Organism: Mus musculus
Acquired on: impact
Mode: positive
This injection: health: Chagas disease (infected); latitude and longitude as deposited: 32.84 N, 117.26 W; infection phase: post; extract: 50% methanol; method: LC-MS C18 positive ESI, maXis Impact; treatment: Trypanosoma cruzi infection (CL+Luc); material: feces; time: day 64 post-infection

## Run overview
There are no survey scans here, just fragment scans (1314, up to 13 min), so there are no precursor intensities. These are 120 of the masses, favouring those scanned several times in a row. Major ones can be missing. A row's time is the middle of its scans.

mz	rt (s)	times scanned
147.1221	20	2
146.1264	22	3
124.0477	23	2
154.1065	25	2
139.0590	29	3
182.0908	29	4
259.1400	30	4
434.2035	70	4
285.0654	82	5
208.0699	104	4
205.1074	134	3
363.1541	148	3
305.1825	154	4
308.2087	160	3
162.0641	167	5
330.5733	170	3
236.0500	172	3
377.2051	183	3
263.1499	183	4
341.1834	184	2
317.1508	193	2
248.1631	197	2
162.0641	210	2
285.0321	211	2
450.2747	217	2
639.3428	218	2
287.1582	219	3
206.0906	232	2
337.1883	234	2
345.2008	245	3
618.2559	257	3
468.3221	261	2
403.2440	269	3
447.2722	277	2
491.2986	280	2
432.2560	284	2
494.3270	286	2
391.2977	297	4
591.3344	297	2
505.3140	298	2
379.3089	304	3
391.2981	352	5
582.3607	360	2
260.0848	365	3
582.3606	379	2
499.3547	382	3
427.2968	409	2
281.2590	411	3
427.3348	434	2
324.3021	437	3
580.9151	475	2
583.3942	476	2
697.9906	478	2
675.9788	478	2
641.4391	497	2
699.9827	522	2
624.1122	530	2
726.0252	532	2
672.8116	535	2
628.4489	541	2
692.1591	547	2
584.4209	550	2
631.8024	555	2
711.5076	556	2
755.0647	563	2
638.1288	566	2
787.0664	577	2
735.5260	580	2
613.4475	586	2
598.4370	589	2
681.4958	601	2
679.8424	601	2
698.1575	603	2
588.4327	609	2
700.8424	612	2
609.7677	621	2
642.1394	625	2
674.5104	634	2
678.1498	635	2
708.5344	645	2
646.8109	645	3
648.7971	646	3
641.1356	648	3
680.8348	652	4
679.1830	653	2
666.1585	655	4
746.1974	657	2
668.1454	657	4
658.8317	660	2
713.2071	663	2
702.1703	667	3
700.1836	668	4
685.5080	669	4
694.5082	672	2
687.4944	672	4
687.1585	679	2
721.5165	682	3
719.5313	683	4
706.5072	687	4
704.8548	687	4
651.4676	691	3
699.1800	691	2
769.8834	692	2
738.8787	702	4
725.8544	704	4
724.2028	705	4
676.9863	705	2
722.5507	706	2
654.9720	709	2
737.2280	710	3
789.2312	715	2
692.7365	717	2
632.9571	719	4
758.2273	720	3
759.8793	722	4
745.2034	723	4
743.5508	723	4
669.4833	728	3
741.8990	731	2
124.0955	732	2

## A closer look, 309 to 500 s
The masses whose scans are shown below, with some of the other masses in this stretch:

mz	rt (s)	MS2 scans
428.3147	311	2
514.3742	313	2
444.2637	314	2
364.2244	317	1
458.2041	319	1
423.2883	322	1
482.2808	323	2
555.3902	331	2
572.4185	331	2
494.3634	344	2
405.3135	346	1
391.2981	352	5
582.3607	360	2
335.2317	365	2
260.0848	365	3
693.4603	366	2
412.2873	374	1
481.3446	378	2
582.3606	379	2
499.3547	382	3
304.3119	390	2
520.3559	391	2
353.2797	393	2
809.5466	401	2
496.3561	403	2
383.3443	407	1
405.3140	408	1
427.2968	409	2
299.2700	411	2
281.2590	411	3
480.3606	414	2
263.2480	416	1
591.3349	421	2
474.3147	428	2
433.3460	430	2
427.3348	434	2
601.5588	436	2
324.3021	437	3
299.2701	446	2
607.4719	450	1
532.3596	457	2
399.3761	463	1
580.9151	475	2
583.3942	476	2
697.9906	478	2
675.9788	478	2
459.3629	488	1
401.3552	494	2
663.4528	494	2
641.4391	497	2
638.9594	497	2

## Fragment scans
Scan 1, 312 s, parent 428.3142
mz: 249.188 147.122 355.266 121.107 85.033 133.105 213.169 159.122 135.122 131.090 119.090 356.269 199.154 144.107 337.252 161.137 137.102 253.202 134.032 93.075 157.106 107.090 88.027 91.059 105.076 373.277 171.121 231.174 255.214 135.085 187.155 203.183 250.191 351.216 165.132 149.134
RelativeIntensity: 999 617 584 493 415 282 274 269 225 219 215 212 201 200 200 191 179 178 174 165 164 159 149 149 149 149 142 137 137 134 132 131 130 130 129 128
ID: Mass differences fit C3H9NO2 to 337.252. Low-mass fragments fit 149.134 C11H17+.

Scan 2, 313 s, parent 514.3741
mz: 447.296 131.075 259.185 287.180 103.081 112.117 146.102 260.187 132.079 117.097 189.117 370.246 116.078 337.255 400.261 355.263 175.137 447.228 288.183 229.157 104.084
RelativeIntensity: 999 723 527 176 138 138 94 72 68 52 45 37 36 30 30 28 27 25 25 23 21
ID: Best ion formula, uncertain: C28H52NO7+.

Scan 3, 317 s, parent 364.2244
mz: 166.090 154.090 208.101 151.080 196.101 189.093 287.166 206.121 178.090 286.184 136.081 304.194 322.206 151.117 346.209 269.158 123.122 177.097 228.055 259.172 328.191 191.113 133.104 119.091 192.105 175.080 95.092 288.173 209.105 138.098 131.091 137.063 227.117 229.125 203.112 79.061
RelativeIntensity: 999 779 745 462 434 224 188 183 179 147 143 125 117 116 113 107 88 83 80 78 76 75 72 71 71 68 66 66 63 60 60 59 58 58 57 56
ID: Best ion formula, uncertain: C19H30N3O4+. This spectrum alone may not be enough to confirm it. Much of the strong signal is not assigned to this ion.

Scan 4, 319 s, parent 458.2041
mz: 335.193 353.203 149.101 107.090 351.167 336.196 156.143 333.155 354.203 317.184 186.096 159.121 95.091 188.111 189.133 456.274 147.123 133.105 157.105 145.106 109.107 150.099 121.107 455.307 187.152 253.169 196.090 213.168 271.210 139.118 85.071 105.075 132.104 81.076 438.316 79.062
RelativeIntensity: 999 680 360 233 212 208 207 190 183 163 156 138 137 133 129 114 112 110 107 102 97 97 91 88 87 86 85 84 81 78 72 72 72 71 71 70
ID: Formula candidates: C25H32NO5S+, score 0.08. Mass differences fit C2H8NO4P to 317.184. Low-mass fragments fit 132.104 C6H14NO2+.

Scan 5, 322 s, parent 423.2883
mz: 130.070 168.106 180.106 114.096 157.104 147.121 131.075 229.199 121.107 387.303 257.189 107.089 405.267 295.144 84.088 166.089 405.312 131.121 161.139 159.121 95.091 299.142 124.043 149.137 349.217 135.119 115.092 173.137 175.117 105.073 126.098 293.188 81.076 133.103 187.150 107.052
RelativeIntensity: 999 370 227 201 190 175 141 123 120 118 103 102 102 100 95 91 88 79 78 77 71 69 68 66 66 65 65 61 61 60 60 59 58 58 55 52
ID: Low-mass fragments fit 135.119 C10H15+, 133.103 C10H13+.

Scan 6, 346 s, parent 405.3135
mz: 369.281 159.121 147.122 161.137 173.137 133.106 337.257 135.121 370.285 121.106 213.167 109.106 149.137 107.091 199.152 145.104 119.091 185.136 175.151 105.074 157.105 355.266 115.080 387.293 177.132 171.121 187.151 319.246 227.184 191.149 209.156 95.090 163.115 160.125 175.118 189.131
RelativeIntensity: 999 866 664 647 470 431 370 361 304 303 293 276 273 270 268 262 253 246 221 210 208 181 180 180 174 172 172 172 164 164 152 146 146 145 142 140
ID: Best ion formula, uncertain: C27H42NaO+. This ion alone may not settle the call. Much of the strong signal is not assigned to this ion.

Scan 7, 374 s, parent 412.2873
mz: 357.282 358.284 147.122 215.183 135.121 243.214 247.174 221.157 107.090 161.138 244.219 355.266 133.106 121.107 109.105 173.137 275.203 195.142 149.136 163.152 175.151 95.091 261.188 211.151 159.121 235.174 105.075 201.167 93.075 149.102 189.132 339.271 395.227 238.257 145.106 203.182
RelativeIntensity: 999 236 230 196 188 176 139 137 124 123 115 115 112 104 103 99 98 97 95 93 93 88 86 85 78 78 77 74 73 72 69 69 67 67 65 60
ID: Formula candidates: C23H42NO3S+, score 0.19.

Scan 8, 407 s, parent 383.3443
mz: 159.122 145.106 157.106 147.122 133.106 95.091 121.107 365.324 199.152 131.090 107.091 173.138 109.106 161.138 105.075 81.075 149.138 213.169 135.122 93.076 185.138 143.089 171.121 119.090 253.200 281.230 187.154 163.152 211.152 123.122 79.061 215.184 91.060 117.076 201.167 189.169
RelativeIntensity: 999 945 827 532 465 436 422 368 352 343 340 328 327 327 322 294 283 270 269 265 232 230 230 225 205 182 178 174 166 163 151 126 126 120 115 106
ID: Best ion formula, uncertain: C26H43N2+. This spectrum alone may not be enough to confirm it. Much of the strong signal is not assigned to this ion.

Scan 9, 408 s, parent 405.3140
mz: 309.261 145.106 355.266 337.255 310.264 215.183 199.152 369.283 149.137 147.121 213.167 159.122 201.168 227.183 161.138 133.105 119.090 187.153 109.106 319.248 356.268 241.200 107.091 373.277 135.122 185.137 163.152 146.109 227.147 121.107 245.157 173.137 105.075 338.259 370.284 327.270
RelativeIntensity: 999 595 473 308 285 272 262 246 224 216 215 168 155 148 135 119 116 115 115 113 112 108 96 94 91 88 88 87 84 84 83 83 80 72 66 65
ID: Best ion formula, uncertain: C27H42NaO+. This ion alone may not settle the call. Much of the strong signal is not assigned to this ion.

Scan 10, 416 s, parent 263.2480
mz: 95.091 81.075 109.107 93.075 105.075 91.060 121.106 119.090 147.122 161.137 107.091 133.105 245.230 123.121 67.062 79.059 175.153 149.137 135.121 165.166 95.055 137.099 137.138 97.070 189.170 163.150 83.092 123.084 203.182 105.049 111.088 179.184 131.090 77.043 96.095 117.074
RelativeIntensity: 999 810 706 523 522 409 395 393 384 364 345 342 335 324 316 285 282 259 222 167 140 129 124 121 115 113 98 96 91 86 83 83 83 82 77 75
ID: Low-mass fragments fit 165.166 C12H21+, 163.150 C12H19+.

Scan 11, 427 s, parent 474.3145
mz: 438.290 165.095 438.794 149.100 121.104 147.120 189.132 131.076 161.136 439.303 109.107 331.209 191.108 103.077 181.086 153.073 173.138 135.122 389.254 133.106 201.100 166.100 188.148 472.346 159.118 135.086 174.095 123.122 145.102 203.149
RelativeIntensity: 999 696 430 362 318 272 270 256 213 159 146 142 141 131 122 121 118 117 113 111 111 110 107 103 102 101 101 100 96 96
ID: Low-mass fragments fit 159.118 C12H15+, 145.102 C11H13+.

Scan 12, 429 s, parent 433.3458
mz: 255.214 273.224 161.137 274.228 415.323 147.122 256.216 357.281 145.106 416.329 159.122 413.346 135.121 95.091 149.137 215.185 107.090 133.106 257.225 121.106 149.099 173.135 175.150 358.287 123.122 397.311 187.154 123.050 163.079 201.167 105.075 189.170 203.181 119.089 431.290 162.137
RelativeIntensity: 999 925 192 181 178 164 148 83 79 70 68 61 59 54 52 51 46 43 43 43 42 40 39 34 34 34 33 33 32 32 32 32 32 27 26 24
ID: Formula candidates: C26H45N2O3+, score 0.15.

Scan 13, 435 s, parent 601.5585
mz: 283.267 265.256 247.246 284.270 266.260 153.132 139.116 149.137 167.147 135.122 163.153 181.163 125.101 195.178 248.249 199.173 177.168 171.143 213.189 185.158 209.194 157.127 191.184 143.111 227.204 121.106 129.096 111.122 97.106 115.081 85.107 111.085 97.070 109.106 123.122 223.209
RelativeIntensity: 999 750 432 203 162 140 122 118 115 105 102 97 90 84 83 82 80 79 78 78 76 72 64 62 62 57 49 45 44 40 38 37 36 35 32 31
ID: Formula candidates: C40H73O3+, score 0.57. The first would be C40H72O3 as [M+H]+. If C40H73O3+: fragment formulas: 283.267 C18H35O2+, 265.256 C18H33O+, 247.246 C18H31+.

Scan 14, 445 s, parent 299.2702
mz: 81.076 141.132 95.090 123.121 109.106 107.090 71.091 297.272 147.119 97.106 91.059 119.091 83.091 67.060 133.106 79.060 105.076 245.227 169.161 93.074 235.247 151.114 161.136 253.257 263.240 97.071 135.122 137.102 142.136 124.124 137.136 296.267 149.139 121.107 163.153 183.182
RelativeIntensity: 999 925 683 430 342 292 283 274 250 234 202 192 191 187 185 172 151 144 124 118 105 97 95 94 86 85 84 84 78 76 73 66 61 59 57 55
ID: Unassigned.

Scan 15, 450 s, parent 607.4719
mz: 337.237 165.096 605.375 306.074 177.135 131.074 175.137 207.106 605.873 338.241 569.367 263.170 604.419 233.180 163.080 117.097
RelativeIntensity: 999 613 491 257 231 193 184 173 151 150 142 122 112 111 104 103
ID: Best ion formula, uncertain: C38H64NaO4+. This ion alone may not settle the call.

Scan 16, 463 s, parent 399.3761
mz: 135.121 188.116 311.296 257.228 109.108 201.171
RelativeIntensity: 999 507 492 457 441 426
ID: Best ion formula, uncertain: C27H47N2+. A better scan would help confirm this.

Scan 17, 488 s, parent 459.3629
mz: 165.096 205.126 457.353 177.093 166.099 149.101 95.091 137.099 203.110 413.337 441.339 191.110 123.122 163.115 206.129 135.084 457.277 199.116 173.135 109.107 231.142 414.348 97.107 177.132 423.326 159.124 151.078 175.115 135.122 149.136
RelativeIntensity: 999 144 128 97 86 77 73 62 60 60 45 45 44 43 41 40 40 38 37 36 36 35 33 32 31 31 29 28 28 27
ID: Formula candidates: C25H51N2O3S+, score 0.13.

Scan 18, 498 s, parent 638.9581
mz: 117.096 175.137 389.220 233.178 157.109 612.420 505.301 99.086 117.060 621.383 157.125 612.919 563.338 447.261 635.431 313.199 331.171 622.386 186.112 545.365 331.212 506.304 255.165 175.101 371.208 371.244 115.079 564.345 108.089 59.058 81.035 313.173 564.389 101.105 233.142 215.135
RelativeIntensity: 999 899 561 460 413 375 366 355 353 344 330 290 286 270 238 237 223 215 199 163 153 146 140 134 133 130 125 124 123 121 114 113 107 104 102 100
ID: Low-mass fragments fit 157.125 C9H17O2+, 81.035 C5H5O+.

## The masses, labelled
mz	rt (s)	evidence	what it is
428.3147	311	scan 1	unknown
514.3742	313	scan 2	tentatively C28H52NO7+
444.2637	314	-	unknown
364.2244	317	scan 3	tentatively C19H30N3O4+ (the spectrum may be mixed)
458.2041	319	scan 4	unknown
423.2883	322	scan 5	unknown
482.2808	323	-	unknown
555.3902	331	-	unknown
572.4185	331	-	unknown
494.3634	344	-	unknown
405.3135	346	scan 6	tentatively C27H42NaO+ (the spectrum may be mixed)
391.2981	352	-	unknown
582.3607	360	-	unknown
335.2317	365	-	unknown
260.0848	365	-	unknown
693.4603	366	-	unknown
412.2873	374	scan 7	unknown
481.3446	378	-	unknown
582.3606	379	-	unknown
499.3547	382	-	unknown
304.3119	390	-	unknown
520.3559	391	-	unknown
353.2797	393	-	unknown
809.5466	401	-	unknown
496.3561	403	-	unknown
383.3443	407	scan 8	tentatively C26H43N2+ (the spectrum may be mixed)
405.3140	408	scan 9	tentatively C27H42NaO+ (the spectrum may be mixed)
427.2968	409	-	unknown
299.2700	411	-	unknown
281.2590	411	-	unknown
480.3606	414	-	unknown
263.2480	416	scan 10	unknown
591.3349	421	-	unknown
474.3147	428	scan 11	unknown
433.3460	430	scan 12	unknown
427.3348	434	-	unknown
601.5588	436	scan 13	unknown
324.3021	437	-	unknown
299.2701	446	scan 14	unknown
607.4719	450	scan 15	tentatively C38H64NaO4+
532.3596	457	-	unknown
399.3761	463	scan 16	tentatively C27H47N2+
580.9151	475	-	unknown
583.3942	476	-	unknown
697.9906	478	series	likely a PEG-type polymer or detergent, one of a series 44.026 Da apart in neutral mass
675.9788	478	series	likely a PEG-type polymer or detergent, one of a series 44.026 Da apart in neutral mass
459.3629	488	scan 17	unknown
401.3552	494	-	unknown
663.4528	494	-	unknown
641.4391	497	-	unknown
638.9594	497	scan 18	unknown